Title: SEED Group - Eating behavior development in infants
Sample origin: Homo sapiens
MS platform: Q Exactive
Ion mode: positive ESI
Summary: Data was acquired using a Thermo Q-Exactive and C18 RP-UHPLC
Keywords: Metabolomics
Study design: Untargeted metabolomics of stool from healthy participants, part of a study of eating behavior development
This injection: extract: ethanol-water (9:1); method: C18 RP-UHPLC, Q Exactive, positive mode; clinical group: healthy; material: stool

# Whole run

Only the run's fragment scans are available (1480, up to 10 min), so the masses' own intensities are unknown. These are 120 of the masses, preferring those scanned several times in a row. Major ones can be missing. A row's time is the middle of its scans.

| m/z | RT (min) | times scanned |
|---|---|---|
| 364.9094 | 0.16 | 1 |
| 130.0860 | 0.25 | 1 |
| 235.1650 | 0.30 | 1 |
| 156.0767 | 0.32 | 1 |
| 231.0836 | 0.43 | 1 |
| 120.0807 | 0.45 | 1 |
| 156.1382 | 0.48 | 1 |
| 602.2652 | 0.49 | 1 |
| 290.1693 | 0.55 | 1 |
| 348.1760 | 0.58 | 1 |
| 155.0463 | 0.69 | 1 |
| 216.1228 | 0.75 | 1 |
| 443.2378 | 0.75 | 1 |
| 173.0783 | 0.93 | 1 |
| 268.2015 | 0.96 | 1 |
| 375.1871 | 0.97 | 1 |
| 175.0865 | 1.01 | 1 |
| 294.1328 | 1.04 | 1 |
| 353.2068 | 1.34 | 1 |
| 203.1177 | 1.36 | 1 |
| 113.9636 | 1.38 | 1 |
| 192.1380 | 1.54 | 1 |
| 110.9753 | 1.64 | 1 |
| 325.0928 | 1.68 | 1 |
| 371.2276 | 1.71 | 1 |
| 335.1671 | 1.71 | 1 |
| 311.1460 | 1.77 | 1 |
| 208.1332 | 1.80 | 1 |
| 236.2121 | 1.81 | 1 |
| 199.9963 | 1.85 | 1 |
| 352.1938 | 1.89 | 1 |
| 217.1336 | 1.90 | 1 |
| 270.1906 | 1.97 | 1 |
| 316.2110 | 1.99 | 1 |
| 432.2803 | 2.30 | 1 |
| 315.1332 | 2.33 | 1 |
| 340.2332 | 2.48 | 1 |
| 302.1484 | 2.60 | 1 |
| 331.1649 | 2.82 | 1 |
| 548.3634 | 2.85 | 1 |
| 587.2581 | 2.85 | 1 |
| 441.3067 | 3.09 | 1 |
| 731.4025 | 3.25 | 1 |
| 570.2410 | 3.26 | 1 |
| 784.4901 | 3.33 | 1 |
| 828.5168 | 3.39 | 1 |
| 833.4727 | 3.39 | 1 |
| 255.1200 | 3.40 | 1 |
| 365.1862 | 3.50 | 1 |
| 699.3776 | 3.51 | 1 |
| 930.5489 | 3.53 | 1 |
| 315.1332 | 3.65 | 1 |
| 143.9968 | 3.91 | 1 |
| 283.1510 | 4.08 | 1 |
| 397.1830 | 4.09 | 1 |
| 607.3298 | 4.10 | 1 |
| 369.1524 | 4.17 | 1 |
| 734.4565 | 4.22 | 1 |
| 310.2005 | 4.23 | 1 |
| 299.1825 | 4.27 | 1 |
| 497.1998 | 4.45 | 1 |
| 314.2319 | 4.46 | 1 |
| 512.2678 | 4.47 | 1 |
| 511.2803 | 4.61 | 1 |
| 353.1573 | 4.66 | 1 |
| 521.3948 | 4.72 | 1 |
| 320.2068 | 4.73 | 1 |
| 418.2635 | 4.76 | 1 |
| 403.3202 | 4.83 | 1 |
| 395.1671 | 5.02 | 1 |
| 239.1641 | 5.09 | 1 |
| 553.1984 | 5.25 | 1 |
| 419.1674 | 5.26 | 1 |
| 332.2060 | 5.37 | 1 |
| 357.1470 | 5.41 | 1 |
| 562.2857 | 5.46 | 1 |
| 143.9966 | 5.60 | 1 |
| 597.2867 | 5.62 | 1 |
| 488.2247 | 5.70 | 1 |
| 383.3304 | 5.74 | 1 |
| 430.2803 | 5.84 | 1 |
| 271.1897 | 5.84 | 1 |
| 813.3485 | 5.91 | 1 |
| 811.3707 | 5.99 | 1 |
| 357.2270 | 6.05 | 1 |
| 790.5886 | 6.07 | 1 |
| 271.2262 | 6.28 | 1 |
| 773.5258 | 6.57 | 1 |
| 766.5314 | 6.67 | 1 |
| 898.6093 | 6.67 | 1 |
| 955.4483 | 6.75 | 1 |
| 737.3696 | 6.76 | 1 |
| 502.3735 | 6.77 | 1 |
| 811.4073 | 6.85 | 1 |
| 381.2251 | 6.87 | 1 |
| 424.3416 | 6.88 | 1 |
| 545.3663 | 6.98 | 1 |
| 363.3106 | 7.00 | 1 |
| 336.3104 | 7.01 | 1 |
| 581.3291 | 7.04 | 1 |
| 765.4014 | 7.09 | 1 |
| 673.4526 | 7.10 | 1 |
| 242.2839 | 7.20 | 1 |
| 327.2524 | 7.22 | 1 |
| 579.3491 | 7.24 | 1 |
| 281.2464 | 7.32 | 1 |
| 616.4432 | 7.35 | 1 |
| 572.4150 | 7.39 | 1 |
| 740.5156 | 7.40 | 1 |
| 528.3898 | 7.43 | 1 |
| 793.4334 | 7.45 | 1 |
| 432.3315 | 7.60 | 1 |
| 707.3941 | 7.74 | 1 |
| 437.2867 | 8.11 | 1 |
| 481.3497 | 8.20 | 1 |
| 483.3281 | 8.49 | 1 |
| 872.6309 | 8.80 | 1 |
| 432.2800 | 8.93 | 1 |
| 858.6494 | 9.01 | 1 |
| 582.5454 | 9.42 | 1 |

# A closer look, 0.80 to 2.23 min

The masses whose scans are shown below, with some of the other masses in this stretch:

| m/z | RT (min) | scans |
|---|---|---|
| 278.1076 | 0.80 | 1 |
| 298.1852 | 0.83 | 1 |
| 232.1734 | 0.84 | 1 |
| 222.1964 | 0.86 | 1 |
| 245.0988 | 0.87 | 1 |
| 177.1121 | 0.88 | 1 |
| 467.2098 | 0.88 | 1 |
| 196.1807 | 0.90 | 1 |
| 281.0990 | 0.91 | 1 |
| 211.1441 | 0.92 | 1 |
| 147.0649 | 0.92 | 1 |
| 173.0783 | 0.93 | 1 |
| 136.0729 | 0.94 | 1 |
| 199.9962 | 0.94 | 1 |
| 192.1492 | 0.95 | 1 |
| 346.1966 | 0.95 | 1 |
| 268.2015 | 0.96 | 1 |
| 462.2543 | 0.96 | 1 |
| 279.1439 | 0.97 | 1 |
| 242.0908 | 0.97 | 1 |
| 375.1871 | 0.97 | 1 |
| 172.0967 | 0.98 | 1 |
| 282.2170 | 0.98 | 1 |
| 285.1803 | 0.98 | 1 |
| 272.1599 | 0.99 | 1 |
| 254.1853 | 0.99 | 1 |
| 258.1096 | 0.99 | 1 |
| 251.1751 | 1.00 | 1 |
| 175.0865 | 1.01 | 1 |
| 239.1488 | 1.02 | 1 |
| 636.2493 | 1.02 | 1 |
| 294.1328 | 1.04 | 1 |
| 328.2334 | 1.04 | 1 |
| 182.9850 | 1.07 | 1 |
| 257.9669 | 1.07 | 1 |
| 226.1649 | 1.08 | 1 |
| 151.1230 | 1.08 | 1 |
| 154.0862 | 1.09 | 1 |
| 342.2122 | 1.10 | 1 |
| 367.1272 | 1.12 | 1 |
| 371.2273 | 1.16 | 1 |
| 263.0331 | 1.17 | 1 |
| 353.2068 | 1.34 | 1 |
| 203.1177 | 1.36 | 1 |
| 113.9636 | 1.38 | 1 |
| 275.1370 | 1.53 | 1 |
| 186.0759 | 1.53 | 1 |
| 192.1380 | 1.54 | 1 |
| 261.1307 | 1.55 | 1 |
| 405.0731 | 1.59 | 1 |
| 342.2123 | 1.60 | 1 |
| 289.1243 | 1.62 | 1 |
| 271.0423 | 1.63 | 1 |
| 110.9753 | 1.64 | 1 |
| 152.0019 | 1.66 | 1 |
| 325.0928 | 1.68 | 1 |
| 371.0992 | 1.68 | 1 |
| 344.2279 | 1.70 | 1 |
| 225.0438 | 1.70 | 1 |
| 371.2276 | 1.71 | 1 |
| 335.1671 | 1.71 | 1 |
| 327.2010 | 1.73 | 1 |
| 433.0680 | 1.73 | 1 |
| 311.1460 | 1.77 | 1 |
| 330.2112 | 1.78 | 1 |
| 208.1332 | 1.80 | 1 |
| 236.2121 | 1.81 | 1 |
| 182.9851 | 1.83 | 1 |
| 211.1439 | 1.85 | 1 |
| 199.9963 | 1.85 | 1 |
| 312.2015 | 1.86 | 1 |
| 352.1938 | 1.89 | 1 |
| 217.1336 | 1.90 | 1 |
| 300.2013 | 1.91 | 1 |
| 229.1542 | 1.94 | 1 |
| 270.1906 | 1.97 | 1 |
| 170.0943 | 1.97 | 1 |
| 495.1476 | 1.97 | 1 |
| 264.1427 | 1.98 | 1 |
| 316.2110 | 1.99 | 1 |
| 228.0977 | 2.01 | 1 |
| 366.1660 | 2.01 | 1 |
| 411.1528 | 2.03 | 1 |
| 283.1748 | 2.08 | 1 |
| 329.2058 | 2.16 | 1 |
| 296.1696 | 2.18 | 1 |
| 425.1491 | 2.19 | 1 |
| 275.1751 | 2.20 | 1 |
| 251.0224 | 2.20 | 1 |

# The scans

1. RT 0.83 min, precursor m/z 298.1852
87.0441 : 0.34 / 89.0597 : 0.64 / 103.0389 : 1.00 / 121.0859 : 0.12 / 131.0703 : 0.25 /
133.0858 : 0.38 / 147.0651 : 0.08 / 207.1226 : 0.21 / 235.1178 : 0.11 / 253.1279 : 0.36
Likely formula C12H24O7 ([M+NH4]+, ion C12H28NO7+). Class: Carboxylic acids and derivatives.
Fragment ions: 87.0441: C4H7O2+; 89.0597: C4H9O2+; 103.0389: C4H7O3+; 121.0859: C5H13O3+; 131.0703: C6H11O3+; 147.0651: C6H11O4+; 207.1226: C9H19O5+ (loss of C3H9NO2); 235.1178: C10H19O6+; 253.1279: C10H21O7+ (loss of C2H7N)
Possible structures for C12H24O7 [M+NH4]+ (probability): 0.48 CCOC(=O)COCCOCCOCCOCCO; 0.52 none of these

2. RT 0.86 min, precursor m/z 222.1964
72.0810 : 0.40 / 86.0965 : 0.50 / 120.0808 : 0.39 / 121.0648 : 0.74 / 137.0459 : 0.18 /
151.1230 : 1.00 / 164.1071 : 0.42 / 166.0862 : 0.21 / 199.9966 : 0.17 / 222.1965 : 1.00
Ion formula probably C13H24N3+. This spectrum alone may not be enough to confirm it.
Fragment ions: 72.0810: C4H10N+; 86.0965: C5H12N+; 120.0808: C8H10N+; 151.1230: C9H15N2+ (loss of C4H9N); 222.1965: precursor

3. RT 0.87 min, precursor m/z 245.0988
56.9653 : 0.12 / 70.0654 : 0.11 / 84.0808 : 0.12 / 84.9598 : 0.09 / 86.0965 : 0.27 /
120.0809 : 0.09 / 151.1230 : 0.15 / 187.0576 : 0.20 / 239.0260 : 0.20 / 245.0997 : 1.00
No formula scored well. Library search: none.

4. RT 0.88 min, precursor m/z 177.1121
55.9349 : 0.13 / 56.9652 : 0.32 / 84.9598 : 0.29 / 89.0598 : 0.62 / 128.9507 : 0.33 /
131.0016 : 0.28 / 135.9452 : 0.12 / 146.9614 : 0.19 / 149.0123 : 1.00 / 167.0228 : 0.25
The ion at 89.0598 would be the monomer if this is a proton-bound dimer. Small ions: 89.0598 C4H9O2+. No formula scored well. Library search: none.

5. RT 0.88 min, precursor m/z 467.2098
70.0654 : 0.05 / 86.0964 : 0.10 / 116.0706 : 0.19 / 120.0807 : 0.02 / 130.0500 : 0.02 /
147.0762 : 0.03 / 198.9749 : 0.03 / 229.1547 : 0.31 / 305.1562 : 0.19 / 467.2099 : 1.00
Neutral losses: C6H10O5 to 305.1562. Small ions: 147.0762 C5H11N2O3+, 130.0500 C5H8NO3+, 120.0807 C8H10N+, 116.0706 C5H10NO2+, 86.0964 C5H12N+, 70.0654 C4H8N+. Ranked ion formulas (unconfirmed): C25H31N4O3S+, score 0.15. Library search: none.

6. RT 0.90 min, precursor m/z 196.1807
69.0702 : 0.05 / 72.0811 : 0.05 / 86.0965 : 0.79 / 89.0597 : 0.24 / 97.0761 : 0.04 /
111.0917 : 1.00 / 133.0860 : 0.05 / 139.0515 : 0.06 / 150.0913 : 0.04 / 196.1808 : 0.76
Ion formula probably C11H22N3+.
Fragment ions: 69.0702: C5H9+; 72.0811: C4H10N+; 86.0965: C5H12N+; 97.0761: C5H9N2+ (loss of C6H13N); 111.0917: C6H11N2+ (loss of C5H11N); 196.1808: precursor
Possible structures for C11H21N3 [M+H]+ (probability): 0.23 di(piperidin-1-yl)methanimine, N=C(N1CCCCC1)N1CCCCC1; 0.77 none of these

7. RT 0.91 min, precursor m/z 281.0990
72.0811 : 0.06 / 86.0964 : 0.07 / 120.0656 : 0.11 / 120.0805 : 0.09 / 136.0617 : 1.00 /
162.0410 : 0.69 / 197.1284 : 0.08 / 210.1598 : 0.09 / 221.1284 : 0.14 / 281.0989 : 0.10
Likely formula C10H12N6O4 ([M+H]+, ion C10H13N6O4+).
Fragment ions: 72.0811: C4H10N+; 120.0656: C4H10NO3+; 136.0617: C5H6N5+; 162.0410: C6H4N5O+; 281.0989: precursor
Possible structures for C10H12N6O4 [M+H]+ (probability): 0.27 3-hydroxy-2-(7H-purin-6-ylcarbamoylamino)butanoic acid, CC(O)C(NC(=O)Nc1ncnc2nc[nH]c12)C(=O)O; 0.73 none of these

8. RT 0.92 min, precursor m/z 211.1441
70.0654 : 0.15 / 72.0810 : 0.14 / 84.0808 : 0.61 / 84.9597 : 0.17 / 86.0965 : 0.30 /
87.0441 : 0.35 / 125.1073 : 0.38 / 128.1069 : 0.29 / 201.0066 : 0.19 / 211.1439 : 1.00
The ion is C11H19N2O2+.
Fragment ions: 70.0654: C4H8N+; 72.0810: C4H10N+; 84.0808: C5H10N+; 86.0965: C5H12N+; 87.0441: C4H7O2+; 125.1073: C7H13N2+ (loss of C4H6O2); 128.1069: C7H14NO+ (loss of C4H5NO); 211.1439: precursor

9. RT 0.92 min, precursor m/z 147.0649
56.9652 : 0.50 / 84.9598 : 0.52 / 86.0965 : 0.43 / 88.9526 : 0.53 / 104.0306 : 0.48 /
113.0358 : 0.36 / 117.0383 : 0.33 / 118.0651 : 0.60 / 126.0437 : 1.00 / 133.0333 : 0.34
No formula scored well. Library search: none.

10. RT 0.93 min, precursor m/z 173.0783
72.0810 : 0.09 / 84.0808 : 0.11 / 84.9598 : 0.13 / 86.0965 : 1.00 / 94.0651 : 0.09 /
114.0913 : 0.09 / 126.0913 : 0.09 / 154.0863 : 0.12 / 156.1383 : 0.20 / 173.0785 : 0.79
Small ions: 94.0651 C6H8N+. No formula scored well. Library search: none.

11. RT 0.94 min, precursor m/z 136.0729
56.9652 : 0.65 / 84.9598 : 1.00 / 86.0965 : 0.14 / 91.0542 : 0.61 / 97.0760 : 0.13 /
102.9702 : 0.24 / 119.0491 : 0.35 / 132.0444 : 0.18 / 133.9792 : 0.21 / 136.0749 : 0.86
No formula scored well. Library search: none.

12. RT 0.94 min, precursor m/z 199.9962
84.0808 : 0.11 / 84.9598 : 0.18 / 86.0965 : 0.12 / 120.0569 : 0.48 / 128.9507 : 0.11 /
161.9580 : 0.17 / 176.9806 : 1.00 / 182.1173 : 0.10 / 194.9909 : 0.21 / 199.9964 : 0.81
Likely iron adduct ion: FeC2H9N4O2Na+.

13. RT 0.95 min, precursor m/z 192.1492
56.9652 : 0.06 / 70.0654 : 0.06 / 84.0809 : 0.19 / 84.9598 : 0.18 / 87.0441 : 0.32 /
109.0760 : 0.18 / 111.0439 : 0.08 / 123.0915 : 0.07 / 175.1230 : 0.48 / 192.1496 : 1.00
Likely formula C11H17N3 ([M+H]+, ion C11H18N3+).
Fragment ions: 70.0654: C4H8N+; 84.0809: C5H10N+; 109.0760: C6H9N2+ (loss of C5H9N); 123.0915: C7H11N2+ (loss of C4H7N); 175.1230: C11H15N2+ (loss of NH3); 192.1496: precursor

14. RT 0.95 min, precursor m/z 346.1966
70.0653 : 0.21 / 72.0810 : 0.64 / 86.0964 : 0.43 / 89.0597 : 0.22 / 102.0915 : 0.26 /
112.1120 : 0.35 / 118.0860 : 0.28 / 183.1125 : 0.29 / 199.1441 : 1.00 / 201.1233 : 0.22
Likely formula C15H27N3O6 ([M+H]+, ion C15H28N3O6+).
Fragment ions: 70.0653: C4H8N+; 72.0810: C4H10N+; 86.0964: C5H12N+; 89.0597: C4H9O2+; 102.0915: C5H12NO+; 112.1120: C7H14N+; 118.0860: C5H12NO2+; 183.1125: C9H15N2O2+; 199.1441: C10H19N2O2+; 201.1233: C9H17N2O3+
Possible structures for C15H27N3O6 [M+H]+ (probability): 0.14 Leu-Asp-Val, CC(C)CC(N)C(=O)NC(CC(=O)O)C(=O)NC(C(=O)O)C(C)C; 0.08 Glu-Val-Val, CC(C)C(NC(=O)C(NC(=O)C(N)CCC(=O)O)C(C)C)C(=O)O; 0.08 Asp-Leu-Val, CC(C)CC(NC(=O)C(N)CC(=O)O)C(=O)NC(C(=O)O)C(C)C; 0.08 Ile-Asp-Val, CCC(C)C(N)C(=O)NC(CC(=O)O)C(=O)NC(C(=O)O)C(C)C; 0.07 Asp-Ile-Val, CCC(C)C(NC(=O)C(N)CC(=O)O)C(=O)NC(C(=O)O)C(C)C; 0.55 none of these

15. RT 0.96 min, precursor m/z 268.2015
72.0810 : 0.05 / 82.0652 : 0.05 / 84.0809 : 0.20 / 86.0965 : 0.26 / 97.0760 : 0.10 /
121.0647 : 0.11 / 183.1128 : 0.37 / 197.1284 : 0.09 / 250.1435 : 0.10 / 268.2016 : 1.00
Likely formula C14H22N2O2 ([M+NH4]+, ion C14H26N3O2+). This scan alone may not settle the call.
Fragment ions: 72.0810: C4H10N+; 82.0652: C5H8N+; 84.0809: C5H10N+; 86.0965: C5H12N+; 97.0760: C5H9N2+; 121.0647: C8H9O+; 183.1128: C9H15N2O2+ (loss of C5H11N); 197.1284: C10H17N2O2+ (loss of C4H9N); 268.2016: precursor
Possible structures for C14H22N2O2 [M+NH4]+ (probability): 0.24 CC(=O)NCCCCCNCc1ccccc1O; 0.76 none of these

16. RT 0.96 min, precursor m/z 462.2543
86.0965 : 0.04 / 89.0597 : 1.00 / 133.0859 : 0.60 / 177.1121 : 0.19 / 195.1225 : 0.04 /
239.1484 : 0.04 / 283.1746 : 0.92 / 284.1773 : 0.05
Likely formula C18H36O12 ([M+NH4]+, ion C18H40NO12+). Class: Organooxygen compounds.
Fragment ions: 89.0597: C4H9O2+; 177.1121: C8H17O4+; 195.1225: C8H19O5+; 239.1484: C10H23O6+; 283.1746: C12H27O7+
Possible structures for C18H36O12 [M+NH4]+ (probability): 0.20 OCCOCCOCCOCCOCCOCCOC1OC(CO)C(O)C(O)C1O (in silico); 0.80 none of these

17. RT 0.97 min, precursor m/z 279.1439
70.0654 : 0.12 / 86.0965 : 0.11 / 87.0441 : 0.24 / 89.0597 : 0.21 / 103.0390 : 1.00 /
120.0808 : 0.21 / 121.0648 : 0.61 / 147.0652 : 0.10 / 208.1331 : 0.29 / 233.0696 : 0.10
Small ions: 120.0808 C8H10N+, 103.0390 C4H7O3+, 89.0597 C4H9O2+, 87.0441 C4H7O2+, 86.0965 C5H12N+, 70.0654 C4H8N+. No formula scored well. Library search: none.

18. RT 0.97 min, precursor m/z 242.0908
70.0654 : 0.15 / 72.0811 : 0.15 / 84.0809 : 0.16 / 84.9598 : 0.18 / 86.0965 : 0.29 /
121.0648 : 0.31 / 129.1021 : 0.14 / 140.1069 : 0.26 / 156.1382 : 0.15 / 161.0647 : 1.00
Small ions: 121.0648 C8H9O+, 86.0965 C5H12N+, 84.0809 C5H10N+, 72.0811 C4H10N+, 70.0654 C4H8N+. No formula scored well. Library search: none.

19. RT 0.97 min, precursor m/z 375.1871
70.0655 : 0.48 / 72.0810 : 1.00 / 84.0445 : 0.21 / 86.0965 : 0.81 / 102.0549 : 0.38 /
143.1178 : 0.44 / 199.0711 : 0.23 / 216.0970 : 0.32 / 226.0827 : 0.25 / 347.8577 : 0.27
Likely formula C15H26N4O7 ([M+H]+, ion C15H27N4O7+). This scan alone may not settle the call.
Fragment ions: 70.0655: C4H8N+; 72.0810: C4H10N+; 84.0445: C4H6NO+; 86.0965: C5H12N+; 102.0549: C4H8NO2+; 143.1178: C7H15N2O+; 199.0711: C8H11N2O4+; 216.0970: C8H14N3O4+; 226.0827: C9H12N3O4+

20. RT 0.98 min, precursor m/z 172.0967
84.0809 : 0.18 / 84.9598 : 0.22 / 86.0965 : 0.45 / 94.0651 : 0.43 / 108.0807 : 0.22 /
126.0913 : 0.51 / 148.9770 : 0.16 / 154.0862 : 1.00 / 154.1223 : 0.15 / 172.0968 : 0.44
Likely formula C8H13NO3 ([M+H]+, ion C8H14NO3+).
Fragment ions: 84.0809: C5H10N+ (loss of C3H4O3); 86.0965: C5H12N+ (loss of C3H2O3); 94.0651: C6H8N+ (loss of C2H6O3); 108.0807: C7H10N+ (loss of CH2O2 + H2O); 126.0913: C7H12NO+ (loss of CH2O2); 154.0862: C8H12NO2+ (loss of H2O); 172.0968: precursor
Possible structures for C8H13NO3 [M+H]+ (probability): 0.11 4-oxo-4-pyrrolidin-2-ylbutanoic acid, O=C(O)CCC(=O)C1CCCN1; 0.08 CC(=O)C(=N)CCCCC(=O)O (in silico); 0.05 CC=CC(=O)C(N)CCC(=O)O (in silico); 0.76 none of these

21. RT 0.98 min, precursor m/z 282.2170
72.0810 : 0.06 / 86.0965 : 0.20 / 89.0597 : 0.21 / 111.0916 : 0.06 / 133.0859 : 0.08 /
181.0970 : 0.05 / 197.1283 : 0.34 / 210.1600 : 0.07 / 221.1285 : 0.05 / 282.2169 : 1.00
Likely formula C15H27N3O2 ([M+H]+, ion C15H28N3O2+). This scan alone may not settle the call.
Fragment ions: 72.0810: C4H10N+; 86.0965: C5H12N+; 111.0916: C6H11N2+; 181.0970: C9H13N2O2+; 197.1283: C10H17N2O2+ (loss of C5H11N); 210.1600: C11H20N3O+ (loss of C4H8O); 282.2169: precursor

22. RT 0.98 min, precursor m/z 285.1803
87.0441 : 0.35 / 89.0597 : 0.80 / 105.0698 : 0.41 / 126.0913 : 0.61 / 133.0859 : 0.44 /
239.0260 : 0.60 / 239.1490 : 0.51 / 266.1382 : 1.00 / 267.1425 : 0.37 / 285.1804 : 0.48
Likely formula C14H24N2O4 ([M+H]+, ion C14H25N2O4+). This scan alone may not settle the call.
Fragment ions: 87.0441: C4H7O2+; 105.0698: C8H9+; 126.0913: C7H12NO+; 285.1804: precursor

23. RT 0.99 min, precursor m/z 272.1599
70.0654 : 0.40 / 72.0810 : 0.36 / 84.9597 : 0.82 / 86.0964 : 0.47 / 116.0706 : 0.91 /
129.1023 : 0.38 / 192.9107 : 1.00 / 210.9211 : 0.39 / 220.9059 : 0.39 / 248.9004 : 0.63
The ion is C12H22N3O4+. This scan alone may not settle the call. Some main peaks are unassigned, so the spectrum may be mixed.

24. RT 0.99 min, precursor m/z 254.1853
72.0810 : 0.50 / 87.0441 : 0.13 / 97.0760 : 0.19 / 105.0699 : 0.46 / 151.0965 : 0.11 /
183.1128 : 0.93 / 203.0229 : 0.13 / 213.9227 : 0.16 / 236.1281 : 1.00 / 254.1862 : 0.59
Small ions: 105.0699 C8H9+, 97.0760 C5H9N2+, 87.0441 C4H7O2+, 72.0810 C4H10N+. No formula scored well. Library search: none.

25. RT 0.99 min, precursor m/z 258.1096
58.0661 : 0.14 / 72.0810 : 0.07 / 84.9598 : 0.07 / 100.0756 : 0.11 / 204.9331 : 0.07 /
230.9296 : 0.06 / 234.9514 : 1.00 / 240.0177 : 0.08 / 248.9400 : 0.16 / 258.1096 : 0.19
Ion formula probably C13H17NNaO3+. Another ion of the same compound would help confirm this. Some main peaks are unassigned, so the spectrum may be mixed.

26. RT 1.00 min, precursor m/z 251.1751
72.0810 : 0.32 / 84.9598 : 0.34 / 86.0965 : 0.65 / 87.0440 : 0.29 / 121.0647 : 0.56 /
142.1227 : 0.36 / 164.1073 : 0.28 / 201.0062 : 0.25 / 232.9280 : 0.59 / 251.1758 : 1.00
Ion formula probably C14H23N2O2+. Another ion of the same compound would help confirm this.
Fragment ions: 72.0810: C4H10N+; 86.0965: C5H12N+; 87.0440: C4H7O2+; 121.0647: C8H9O+; 142.1227: C8H16NO+; 164.1073: C10H14NO+ (loss of C4H9NO); 251.1758: precursor

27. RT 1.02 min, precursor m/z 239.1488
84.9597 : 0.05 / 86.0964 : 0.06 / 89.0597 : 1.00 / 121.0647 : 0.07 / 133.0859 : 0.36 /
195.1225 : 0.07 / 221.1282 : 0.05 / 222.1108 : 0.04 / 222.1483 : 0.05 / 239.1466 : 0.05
The ion is C10H23O6+. Class: Organooxygen compounds. May be an in-source fragment.
Fragment ions: 89.0597: C4H9O2+; 121.0647: C8H9O+; 195.1225: C8H19O5+ (loss of C2H4O); 239.1466: precursor

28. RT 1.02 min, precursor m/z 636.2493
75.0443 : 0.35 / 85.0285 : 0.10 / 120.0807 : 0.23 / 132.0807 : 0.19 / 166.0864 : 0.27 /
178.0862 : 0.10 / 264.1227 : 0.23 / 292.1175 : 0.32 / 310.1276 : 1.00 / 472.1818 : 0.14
The ion is C27H42NO16+. Class: Organooxygen compounds.
Fragment ions: 75.0443: C3H7O2+; 85.0285: C4H5O2+; 120.0807: C8H10N+; 132.0807: C9H10N+; 166.0864: C9H12NO2+; 178.0862: C10H12NO2+; 264.1227: C14H18NO4+; 292.1175: C15H18NO5+; 310.1276: C15H20NO6+; 472.1818: C21H30NO11+

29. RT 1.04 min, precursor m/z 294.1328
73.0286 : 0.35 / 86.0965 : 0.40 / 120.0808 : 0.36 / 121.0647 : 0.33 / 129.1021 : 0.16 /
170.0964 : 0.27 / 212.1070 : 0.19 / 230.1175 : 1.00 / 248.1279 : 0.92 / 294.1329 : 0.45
Likely formula C15H19NO5 ([M+H]+, ion C15H20NO5+). Class: Carboxylic acids and derivatives.
Fragment ions: 73.0286: C3H5O2+; 86.0965: C5H12N+; 120.0808: C8H10N+; 121.0647: C8H9O+; 170.0964: C12H12N+; 212.1070: C14H14NO+; 230.1175: C14H16NO2+ (loss of CH2O2 + H2O); 248.1279: C14H18NO3+ (loss of CH2O2); 294.1329: precursor
Possible structures for C15H19NO5 [M+H]+ (probability): 0.09 6-[(1-carboxy-2-phenylethyl)amino]-6-oxohexanoic acid, O=C(O)CCCCC(=O)NC(Cc1ccccc1)C(=O)O (in silico); 0.04 CC(=O)C(CCC(=O)O)NC(Cc1ccccc1)C(=O)O (in silico); 0.87 none of these

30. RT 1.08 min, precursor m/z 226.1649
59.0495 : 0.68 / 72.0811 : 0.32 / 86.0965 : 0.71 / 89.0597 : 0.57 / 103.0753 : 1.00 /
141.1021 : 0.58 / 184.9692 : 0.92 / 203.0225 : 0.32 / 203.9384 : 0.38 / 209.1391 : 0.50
The ion is C9H24NO5+.
Fragment ions: 59.0495: C3H7O+; 89.0597: C4H9O2+; 103.0753: C5H11O2+; 209.1391: C9H21O5+ (loss of NH3)

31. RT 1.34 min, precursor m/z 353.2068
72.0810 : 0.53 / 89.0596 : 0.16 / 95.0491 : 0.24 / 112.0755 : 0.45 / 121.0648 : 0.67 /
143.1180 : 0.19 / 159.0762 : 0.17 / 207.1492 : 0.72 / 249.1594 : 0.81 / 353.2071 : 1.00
Ion formula probably C18H29N2O5+. This scan alone may not settle the call.
Fragment ions: 72.0810: C4H10N+; 95.0491: C6H7O+; 112.0755: C6H10NO+; 121.0648: C8H9O+; 143.1180: C7H15N2O+; 159.0762: C6H11N2O3+; 207.1492: C12H19N2O+; 249.1594: C14H21N2O2+; 353.2071: precursor

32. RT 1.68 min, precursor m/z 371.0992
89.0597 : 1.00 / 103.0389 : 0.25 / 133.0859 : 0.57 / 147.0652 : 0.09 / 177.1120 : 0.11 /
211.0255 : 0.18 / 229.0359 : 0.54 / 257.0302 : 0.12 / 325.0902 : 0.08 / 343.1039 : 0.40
Neutral losses: CO to 343.1039. Small ions: 103.0389 C4H7O3+, 89.0597 C4H9O2+. No formula scored well. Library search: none.

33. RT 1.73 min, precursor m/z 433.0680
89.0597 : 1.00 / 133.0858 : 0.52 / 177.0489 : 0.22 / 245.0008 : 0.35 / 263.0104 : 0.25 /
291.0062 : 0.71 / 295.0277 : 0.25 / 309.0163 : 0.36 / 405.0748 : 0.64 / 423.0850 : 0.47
Neutral losses: CO to 405.0748. Small ions: 89.0597 C4H9O2+. Ranked ion formulas (unconfirmed): C19H17N2O8S+, score 0.10. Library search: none.

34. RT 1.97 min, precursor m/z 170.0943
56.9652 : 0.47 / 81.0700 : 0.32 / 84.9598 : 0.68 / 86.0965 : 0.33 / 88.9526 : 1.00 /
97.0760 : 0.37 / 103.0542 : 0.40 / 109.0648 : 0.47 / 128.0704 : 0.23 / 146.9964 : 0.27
Small ions: 109.0648 C7H9O+, 103.0542 C8H7+, 97.0760 C5H9N2+, 86.0965 C5H12N+, 81.0700 C6H9+. No formula scored well. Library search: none.

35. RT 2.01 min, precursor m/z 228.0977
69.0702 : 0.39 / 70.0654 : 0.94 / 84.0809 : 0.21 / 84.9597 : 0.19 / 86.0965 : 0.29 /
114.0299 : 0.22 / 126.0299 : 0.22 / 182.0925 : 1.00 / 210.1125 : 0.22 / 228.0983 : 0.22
Likely formula C9H13N3O4 ([M+H]+, ion C9H14N3O4+). Class: Carboxylic acids and derivatives.
Fragment ions: 69.0702: C5H9+; 70.0654: C4H8N+; 84.0809: C5H10N+; 86.0965: C5H12N+; 114.0299: C3H4N3O2+; 126.0299: C4H4N3O2+; 182.0925: C8H12N3O2+ (loss of CH2O2); 228.0983: precursor

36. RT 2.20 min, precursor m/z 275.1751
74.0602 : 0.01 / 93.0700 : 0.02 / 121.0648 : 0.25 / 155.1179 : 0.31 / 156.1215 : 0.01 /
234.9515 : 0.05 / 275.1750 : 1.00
Ion formula probably C16H23N2O2+.
Fragment ions: 93.0700: C7H9+; 121.0648: C8H9O+; 155.1179: C8H15N2O+; 275.1750: precursor

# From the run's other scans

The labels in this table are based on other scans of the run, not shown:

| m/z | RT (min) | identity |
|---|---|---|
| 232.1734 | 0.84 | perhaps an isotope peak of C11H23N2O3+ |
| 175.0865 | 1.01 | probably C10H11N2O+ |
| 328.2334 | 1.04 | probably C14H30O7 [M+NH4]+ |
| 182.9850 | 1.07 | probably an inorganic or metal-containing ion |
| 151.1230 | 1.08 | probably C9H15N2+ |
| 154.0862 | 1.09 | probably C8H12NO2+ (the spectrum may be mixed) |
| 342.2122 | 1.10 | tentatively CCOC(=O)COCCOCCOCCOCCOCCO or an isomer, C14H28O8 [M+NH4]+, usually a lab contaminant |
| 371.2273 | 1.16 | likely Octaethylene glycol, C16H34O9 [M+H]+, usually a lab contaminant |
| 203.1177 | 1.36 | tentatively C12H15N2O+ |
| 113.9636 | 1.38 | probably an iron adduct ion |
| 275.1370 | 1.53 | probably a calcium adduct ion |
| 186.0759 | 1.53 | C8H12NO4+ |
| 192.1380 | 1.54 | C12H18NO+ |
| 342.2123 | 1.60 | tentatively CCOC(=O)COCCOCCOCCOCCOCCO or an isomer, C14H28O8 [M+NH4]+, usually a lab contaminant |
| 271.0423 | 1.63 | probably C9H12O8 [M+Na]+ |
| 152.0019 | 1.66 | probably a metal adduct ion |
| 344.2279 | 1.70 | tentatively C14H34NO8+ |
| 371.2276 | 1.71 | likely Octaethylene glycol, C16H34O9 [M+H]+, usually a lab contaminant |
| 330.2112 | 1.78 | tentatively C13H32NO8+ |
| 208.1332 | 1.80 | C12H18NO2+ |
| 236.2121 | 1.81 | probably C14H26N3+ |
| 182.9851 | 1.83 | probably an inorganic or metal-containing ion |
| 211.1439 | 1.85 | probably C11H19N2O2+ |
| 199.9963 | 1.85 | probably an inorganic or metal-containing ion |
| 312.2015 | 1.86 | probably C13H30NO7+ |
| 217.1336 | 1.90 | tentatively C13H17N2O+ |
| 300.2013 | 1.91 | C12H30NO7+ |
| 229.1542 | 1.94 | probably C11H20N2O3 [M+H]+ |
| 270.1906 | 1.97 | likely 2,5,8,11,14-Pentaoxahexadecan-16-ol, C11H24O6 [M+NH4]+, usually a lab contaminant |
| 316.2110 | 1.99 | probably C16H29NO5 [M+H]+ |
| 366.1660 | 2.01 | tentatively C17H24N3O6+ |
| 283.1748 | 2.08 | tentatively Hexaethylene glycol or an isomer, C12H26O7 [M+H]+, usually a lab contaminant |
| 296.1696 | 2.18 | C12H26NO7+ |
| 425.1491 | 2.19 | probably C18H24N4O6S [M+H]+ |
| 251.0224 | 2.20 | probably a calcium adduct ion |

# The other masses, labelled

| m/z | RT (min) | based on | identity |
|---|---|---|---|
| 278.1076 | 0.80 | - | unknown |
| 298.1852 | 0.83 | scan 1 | probably C12H24O7 [M+NH4]+ |
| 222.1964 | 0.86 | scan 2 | tentatively C13H24N3+ |
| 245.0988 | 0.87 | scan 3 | unknown |
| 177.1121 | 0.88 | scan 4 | unknown |
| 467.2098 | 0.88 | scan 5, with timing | probably [M+Na]+ of the molecule that gives 462.2543 (C18H36O12) |
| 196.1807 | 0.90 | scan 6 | tentatively C11H22N3+ |
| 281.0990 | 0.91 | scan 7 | probably C10H12N6O4 [M+H]+ |
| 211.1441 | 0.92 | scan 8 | C11H19N2O2+ |
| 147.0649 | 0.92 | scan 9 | unknown |
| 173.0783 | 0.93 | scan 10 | unknown |
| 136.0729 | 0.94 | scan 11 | unknown |
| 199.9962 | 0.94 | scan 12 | probably an iron adduct ion |
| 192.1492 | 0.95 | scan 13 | probably C11H17N3 [M+H]+ |
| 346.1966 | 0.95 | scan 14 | probably C15H27N3O6 [M+H]+ |
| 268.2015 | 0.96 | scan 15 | probably C14H22N2O2 [M+NH4]+ |
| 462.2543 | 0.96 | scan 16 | probably C18H36O12 [M+NH4]+ |
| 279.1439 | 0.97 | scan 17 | unknown |
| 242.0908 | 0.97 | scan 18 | unknown |
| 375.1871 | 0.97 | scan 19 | probably C15H26N4O7 [M+H]+ |
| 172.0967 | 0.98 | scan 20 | probably C8H13NO3 [M+H]+ |
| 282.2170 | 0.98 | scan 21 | probably C15H27N3O2 [M+H]+ |
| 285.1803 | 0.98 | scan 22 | probably C14H24N2O4 [M+H]+ |
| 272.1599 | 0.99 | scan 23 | probably C12H22N3O4+ (the spectrum may be mixed) |
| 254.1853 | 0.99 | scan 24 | unknown |
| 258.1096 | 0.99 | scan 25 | tentatively C13H17NNaO3+ (the spectrum may be mixed) |
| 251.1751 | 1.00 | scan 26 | tentatively C14H23N2O2+ |
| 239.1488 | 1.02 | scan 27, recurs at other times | C10H23O6+ (perhaps background, or a peak's tail) |
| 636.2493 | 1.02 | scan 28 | C27H42NO16+ |
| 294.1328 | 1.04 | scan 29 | probably C15H19NO5 [M+H]+ |
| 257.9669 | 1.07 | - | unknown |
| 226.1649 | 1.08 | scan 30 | C9H24NO5+ |
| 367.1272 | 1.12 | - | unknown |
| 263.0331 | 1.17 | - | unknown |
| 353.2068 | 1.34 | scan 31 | tentatively C18H29N2O5+ |
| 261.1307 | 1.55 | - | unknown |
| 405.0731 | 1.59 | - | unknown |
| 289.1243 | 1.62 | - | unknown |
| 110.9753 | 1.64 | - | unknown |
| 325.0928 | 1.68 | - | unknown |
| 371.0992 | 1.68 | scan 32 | unknown |
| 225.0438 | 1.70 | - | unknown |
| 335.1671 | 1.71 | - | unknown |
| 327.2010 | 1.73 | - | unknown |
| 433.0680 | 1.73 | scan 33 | unknown |
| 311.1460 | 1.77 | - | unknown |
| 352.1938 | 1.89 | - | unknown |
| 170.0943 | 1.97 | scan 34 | unknown |
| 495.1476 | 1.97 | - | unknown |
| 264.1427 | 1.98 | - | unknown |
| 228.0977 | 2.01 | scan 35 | probably C9H13N3O4 [M+H]+ |
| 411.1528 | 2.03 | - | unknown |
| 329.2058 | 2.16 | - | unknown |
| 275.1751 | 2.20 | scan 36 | tentatively C16H23N2O2+ |

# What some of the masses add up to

- At 0.96 min, 2 masses probably come from one molecule, C18H36O12: 462.2543 [M+NH4]+ and 467.2098 [M+Na]+.